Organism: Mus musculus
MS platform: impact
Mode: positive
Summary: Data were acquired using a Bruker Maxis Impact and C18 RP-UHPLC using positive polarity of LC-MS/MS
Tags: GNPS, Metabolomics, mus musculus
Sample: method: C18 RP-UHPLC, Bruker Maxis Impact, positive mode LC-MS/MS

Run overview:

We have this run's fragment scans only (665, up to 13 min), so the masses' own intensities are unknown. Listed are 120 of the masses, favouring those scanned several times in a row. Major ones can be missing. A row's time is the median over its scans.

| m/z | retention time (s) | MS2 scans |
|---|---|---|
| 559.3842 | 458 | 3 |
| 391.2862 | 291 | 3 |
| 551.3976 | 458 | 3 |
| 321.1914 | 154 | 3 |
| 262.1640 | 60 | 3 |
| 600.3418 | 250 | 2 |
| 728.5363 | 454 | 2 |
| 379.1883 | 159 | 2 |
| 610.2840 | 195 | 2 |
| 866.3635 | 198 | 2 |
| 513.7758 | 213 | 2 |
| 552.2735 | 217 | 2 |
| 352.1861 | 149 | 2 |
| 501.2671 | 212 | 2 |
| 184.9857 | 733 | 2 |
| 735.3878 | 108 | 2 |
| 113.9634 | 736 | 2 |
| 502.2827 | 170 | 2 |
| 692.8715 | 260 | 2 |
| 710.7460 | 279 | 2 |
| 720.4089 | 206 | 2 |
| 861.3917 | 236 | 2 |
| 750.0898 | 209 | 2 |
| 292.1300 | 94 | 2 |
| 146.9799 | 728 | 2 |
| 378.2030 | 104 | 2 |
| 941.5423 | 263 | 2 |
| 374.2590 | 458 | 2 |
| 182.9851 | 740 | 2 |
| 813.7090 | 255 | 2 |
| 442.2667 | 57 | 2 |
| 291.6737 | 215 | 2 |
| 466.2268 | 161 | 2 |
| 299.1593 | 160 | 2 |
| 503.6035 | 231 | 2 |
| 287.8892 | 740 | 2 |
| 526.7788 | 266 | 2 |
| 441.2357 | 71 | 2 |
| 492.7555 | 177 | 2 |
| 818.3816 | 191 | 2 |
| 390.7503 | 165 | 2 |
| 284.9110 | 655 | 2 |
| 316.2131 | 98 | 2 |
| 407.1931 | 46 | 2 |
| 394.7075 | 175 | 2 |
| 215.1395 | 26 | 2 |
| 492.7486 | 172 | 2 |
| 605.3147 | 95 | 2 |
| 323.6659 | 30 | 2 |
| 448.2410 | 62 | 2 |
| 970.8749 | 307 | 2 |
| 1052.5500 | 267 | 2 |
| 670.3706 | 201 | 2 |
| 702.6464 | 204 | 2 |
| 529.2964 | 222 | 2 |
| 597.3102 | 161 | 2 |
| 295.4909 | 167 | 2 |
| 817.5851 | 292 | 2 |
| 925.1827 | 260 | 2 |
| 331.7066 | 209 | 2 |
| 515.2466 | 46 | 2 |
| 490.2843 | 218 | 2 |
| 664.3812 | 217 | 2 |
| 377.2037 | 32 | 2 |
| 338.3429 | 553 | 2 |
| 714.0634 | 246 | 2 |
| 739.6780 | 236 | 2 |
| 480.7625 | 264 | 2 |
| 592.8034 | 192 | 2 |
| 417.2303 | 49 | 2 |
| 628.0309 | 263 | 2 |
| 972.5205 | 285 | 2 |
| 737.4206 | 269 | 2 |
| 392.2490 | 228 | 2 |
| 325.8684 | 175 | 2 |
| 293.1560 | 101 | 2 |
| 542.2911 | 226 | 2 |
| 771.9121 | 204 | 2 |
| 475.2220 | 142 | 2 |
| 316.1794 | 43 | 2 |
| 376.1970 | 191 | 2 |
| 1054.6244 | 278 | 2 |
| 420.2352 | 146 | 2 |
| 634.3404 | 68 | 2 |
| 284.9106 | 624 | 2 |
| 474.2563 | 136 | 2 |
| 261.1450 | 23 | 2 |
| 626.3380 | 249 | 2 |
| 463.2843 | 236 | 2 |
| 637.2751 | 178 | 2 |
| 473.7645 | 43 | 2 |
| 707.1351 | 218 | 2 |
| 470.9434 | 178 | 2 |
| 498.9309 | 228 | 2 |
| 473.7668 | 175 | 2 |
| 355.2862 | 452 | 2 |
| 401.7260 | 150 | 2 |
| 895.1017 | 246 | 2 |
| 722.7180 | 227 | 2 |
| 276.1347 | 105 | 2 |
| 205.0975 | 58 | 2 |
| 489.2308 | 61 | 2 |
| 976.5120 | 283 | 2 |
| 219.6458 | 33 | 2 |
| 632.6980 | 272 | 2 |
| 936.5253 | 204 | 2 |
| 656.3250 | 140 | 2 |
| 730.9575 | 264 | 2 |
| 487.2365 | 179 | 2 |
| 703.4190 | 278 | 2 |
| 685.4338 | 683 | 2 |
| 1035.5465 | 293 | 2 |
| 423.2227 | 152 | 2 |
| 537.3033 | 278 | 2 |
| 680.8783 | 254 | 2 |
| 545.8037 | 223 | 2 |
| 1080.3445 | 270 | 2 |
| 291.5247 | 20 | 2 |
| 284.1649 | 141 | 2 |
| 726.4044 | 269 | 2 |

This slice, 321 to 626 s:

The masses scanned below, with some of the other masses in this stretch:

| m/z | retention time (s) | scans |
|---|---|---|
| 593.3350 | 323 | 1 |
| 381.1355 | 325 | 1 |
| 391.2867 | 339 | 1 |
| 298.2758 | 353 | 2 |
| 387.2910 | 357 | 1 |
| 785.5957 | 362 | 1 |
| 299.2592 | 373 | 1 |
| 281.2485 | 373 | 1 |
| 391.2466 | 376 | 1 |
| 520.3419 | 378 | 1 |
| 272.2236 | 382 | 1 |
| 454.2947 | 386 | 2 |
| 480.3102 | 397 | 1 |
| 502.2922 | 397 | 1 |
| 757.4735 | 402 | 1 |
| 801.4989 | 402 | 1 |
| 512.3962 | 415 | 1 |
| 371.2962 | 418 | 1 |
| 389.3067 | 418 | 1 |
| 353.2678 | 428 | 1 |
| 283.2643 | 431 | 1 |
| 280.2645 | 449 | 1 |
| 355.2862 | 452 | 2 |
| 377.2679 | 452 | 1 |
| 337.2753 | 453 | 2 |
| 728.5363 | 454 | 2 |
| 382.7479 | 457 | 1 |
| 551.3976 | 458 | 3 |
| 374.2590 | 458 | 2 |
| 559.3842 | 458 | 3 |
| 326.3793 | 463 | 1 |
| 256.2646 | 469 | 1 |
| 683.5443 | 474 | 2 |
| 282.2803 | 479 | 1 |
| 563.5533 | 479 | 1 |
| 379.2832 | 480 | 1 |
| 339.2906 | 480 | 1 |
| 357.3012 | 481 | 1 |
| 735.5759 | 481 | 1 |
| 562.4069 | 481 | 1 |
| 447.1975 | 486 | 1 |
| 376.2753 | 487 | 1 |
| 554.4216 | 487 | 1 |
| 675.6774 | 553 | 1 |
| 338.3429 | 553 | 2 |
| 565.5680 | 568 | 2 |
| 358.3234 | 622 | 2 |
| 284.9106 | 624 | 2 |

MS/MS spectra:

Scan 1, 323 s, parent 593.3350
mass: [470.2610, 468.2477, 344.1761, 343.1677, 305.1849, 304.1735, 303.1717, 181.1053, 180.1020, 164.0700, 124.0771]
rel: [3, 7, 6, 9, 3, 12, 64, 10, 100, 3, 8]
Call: Tentatively Urobilinogen, CCC1=C(C)C(Cc2[nH]c(Cc3[nH]c(CC4NC(=O)C(C)=C4CC)c(C)c3CCC(=O)O)c(CCC(=O)O)c2C)NC1=O (C33H44N4O6, [M+H]+). Confidence 0.65.
Candidates for C33H44N4O6 [M+H]+, with the chance of each: Urobilinogen, CCC1=C(C)C(Cc2[nH]c(Cc3[nH]c(CC4NC(=O)C(C)=C4CC)c(C)c3CCC(=O)O)c(CCC(=O)O)c2C)NC1=O: 0.65 | CCC1=C(C)C(Cc2[nH]c(Cc3[nH]c(CC4NC(=O)C(CC)=C4C)c(C)c3CCC(=O)O)c(CCC(=O)O)c2C)NC1=O: 0.06 | not listed: 0.29

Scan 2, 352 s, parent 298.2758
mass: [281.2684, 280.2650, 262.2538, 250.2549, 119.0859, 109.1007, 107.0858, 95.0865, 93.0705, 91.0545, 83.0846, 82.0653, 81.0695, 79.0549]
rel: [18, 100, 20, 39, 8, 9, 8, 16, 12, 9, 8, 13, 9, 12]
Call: Precursor loses H2O to 280.2650, 2 H2O to 262.2538. Ion C18H36NO2+, likely [M+H]+ of C18H35NO2; structure open. Confidence 0.98.

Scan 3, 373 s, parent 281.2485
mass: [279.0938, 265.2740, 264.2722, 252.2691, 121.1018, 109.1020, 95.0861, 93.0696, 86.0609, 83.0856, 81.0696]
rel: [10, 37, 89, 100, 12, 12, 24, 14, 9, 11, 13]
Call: Best ion formula, uncertain: C18H33O2+. This spectrum alone may not be enough to confirm it. Much of the strong signal is not assigned to this ion.

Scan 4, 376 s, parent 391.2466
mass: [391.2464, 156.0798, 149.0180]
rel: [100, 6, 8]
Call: Best ion formula, uncertain: C21H36NaO5+. Another ion of the same compound would help confirm this.

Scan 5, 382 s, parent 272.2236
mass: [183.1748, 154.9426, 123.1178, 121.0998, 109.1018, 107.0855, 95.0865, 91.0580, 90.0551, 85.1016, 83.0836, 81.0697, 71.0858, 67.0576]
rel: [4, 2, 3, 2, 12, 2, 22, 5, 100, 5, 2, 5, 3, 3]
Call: [M+H]+ of C15H29NO3; probably 2-(dodecanoylamino)propanoic acid, CCCCCCCCCCCC(=O)NC(C)C(=O)O or a near isomer. Confidence 0.83. Class: Carboxylic acids and derivatives.
Candidates for C15H29NO3 [M+H]+, with the chance of each: 2-(dodecanoylamino)propanoic acid, CCCCCCCCCCCC(=O)NC(C)C(=O)O: 0.41 | N-Dodecanoyl-N-methylglycine, CCCCCCCCCCCC(=O)N(C)CC(=O)O: 0.17 | not listed: 0.42

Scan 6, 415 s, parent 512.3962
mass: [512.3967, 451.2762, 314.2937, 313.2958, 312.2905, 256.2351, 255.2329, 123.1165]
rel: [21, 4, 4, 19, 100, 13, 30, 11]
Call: Ion C29H54NO6+, likely [M+H]+ of C29H53NO6; structure open. A better scan would help confirm this. Confidence 0.71.
Candidates for C29H53NO6 [M+H]+, with the chance of each: CCCCCCCCCCCCCC(=O)OCCN1C(C)(C)CC(OC(=O)CCC(=O)O)CC1(C)C (in silico): 0.13 | not listed: 0.87

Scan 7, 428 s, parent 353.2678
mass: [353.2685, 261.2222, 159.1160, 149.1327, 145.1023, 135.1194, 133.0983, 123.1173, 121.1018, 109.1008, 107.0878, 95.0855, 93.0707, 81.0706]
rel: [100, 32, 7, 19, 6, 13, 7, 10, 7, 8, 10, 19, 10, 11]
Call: Ion C21H37O4+, likely [M+H]+ of C21H36O4; structure open. A better scan would help confirm this. Confidence 0.85.

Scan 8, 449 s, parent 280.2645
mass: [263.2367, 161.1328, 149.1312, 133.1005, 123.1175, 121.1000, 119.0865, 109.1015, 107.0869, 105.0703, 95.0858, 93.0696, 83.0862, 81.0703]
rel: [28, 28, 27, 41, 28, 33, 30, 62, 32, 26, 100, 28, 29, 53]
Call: Precursor loses NH3 to 263.2367. Tentatively the lipid FA 18:2 amide (C18H33NO, [M+H]+). Confidence 0.65.

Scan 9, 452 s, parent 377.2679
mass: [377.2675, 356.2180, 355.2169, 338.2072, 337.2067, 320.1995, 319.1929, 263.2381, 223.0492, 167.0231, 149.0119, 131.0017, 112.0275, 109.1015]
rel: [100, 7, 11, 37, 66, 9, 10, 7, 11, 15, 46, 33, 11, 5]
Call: Composition C21H38NaO4+; not identified further. Another ion of the same compound would help confirm this. Much of the strong signal is not assigned to this ion.

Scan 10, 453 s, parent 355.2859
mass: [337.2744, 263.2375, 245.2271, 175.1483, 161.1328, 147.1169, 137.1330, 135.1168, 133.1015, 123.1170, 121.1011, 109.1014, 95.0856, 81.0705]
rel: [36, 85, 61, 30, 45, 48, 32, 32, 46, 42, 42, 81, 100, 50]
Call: Precursor loses H2O to 337.2744. Ion C21H39O4+, likely [M+H]+ of C21H38O4; structure open. Confidence 0.95.

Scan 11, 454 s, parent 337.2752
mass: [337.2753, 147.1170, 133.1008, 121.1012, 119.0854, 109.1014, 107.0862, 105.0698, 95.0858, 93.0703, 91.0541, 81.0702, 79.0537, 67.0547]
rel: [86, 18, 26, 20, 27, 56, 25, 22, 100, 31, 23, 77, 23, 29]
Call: Appears at about the same time as scan 10, and the two masses fit one molecule, C21H38O4, as [M+H]+ there and [M+H-H2O]+ here. Tentatively the lipid MG 18:2 (C21H38O4, [M+H-H2O]+). Confidence 0.58.

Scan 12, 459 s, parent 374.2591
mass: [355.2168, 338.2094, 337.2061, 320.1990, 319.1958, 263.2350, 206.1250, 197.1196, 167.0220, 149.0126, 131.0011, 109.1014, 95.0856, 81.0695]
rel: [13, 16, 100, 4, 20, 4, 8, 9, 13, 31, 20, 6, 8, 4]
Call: Fragments with one fitting formula: 109.1014 C8H13+, 95.0856 C7H11+.

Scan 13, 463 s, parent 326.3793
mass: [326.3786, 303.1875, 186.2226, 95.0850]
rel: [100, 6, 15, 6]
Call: [M]+ of C22H48N; a weak lead is Didecyl-dimethylammonium, CCCCCCCCCC[N+](C)(C)CCCCCCCCCC or something close to it. Confidence 0.60. Class: Organonitrogen compounds.

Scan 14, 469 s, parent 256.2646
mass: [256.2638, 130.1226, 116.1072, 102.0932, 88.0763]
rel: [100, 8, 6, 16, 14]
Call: [M+H]+ of C16H33NO; probably Palmitamide, CCCCCCCCCCCCCCCC(N)=O or a near isomer. Confidence 0.77. Class: Fatty Acyls.

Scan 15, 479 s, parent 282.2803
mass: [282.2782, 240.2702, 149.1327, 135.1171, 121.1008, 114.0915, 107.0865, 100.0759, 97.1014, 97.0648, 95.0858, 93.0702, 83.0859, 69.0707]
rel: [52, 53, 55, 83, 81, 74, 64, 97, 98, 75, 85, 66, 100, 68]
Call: Precursor loses C2H2O to 240.2702. Tentatively the lipid FA 18:1 amide (C18H35NO, [M+H]+). Confidence 0.59.

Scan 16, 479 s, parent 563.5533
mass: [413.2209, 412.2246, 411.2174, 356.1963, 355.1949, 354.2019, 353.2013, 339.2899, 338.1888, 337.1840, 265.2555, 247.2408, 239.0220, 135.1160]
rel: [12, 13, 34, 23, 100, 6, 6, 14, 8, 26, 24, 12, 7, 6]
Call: Composition C36H71N2O2+; not identified further. A better scan would help confirm this. Much of the strong signal is not assigned to this ion.

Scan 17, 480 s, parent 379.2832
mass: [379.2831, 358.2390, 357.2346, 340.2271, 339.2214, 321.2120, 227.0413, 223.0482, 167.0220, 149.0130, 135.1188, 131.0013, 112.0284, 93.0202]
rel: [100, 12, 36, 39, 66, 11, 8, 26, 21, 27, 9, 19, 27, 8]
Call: Composition C21H40NaO4+; not identified further. Another ion of the same compound would help confirm this. Much of the strong signal is not assigned to this ion.

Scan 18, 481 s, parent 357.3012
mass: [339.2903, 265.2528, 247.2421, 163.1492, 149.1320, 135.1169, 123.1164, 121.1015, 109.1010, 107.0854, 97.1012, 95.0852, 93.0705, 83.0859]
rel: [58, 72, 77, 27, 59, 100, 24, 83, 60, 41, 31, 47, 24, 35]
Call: Lipid MG 18:1 (C21H40O4, [M+H]+), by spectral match. Double-bond position and branching are not determined. Class: monoacylglycerol.

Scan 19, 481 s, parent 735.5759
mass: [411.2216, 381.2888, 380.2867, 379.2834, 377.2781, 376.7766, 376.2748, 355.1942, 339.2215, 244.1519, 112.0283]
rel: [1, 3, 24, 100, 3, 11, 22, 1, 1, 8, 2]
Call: Appears at about the same time as scan 18, and the two masses fit one molecule, C21H40O4, as [M+H]+ there and [2M+Na]+ here. That would make the ion C42H80NaO8+.

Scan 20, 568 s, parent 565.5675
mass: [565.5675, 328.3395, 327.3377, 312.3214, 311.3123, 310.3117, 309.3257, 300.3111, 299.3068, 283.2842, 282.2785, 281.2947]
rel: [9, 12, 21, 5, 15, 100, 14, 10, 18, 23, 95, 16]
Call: [M+H]+ of C36H72N2O2; probably N-[2-(hexadecanoylamino)ethyl]octadecanamide, CCCCCCCCCCCCCCCCCC(=O)NCCNC(=O)CCCCCCCCCCCCCCC or a near isomer. Confidence 0.73. Class: Fatty Acyls.

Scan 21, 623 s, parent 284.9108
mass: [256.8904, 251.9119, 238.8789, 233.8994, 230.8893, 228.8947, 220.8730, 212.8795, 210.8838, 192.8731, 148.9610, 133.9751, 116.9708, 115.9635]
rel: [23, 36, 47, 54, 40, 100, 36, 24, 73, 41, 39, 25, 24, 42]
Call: Reads as inorganic or metal-containing ion. Confidence 0.80.

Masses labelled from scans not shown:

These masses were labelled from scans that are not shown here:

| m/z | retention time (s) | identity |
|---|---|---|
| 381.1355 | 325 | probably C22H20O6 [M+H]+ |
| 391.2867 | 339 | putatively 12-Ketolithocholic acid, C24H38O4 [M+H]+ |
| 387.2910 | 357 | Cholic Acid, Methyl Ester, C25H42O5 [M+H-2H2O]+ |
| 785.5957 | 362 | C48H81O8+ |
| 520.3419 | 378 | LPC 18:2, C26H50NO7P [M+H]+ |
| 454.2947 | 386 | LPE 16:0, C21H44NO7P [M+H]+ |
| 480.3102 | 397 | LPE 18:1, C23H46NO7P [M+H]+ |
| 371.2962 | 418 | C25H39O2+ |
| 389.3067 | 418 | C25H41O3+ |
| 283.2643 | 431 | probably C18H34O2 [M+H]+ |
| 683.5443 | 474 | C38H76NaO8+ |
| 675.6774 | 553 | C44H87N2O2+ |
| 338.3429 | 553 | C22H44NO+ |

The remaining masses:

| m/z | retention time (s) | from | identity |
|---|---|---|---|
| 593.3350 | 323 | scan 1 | tentatively Urobilinogen, C33H44N4O6 [M+H]+ |
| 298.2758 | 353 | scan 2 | probably C18H35NO2 [M+H]+ |
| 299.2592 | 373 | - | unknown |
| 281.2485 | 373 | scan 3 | tentatively C18H33O2+ (the spectrum may be mixed) |
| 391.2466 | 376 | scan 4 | tentatively C21H36NaO5+ |
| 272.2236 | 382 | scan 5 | likely 2-(dodecanoylamino)propanoic acid or an isomer, C15H29NO3 [M+H]+ |
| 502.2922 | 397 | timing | probably [M+Na]+ of the molecule that gives 480.3102 (LPE 18:1) |
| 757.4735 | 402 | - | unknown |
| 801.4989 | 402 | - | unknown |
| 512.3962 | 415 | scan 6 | probably C29H53NO6 [M+H]+ |
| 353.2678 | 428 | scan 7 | probably C21H36O4 [M+H]+ |
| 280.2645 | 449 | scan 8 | tentatively FA 18:2 amide, C18H33NO [M+H]+ |
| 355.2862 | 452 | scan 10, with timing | probably [M+H]+ of the molecule that gives 337.2753 (tentatively MG 18:2) |
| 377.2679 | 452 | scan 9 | probably C21H38NaO4+ (the spectrum may be mixed) |
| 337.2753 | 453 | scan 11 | tentatively MG 18:2, C21H38O4 [M+H-H2O]+ |
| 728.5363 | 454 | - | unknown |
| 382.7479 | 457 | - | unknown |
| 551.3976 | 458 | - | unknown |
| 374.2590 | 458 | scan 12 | unknown |
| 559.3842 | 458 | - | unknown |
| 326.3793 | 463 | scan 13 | tentatively Didecyl-dimethylammonium or an isomer, C22H48N [M]+, usually a lab contaminant |
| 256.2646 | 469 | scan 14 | likely Palmitamide or an isomer, C16H33NO [M+H]+, usually a lab contaminant |
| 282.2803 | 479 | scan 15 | tentatively FA 18:1 amide, C18H35NO [M+H]+, usually a lab contaminant |
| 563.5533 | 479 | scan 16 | probably C36H71N2O2+ (the spectrum may be mixed) |
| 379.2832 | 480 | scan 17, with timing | probably [M+Na]+ of the molecule that gives 357.3012 (putatively MG 18:1) |
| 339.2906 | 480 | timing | probably [M+H-H2O]+ of the molecule that gives 357.3012 (putatively MG 18:1) |
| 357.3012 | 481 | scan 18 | putatively MG 18:1, C21H40O4 [M+H]+ |
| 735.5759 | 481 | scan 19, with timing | probably [2M+Na]+ of the molecule that gives 357.3012 (putatively MG 18:1) |
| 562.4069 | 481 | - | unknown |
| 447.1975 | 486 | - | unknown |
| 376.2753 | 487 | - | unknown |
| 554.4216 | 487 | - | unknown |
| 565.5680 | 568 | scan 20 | likely N-[2-(hexadecanoylamino)ethyl]octadecanamide or an isomer, C36H72N2O2 [M+H]+, usually a lab contaminant |
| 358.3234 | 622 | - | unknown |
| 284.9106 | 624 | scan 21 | probably an inorganic or metal-containing ion |

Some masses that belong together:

- At 397 s, 2 masses probably come from one molecule, LPE 18:1 (C23H46NO7P): 480.3102 [M+H]+ and 502.2922 [M+Na]+.
- At 453 s, 2 masses probably come from one molecule, tentatively MG 18:2 (C21H38O4): 337.2753 [M+H-H2O]+ and 355.2862 [M+H]+.
- At 481 s, 4 masses probably come from one molecule, putatively MG 18:1 (C21H40O4): 357.3012 [M+H]+, 379.2832 [M+Na]+, 339.2906 [M+H-H2O]+ and 735.5759 [2M+Na]+.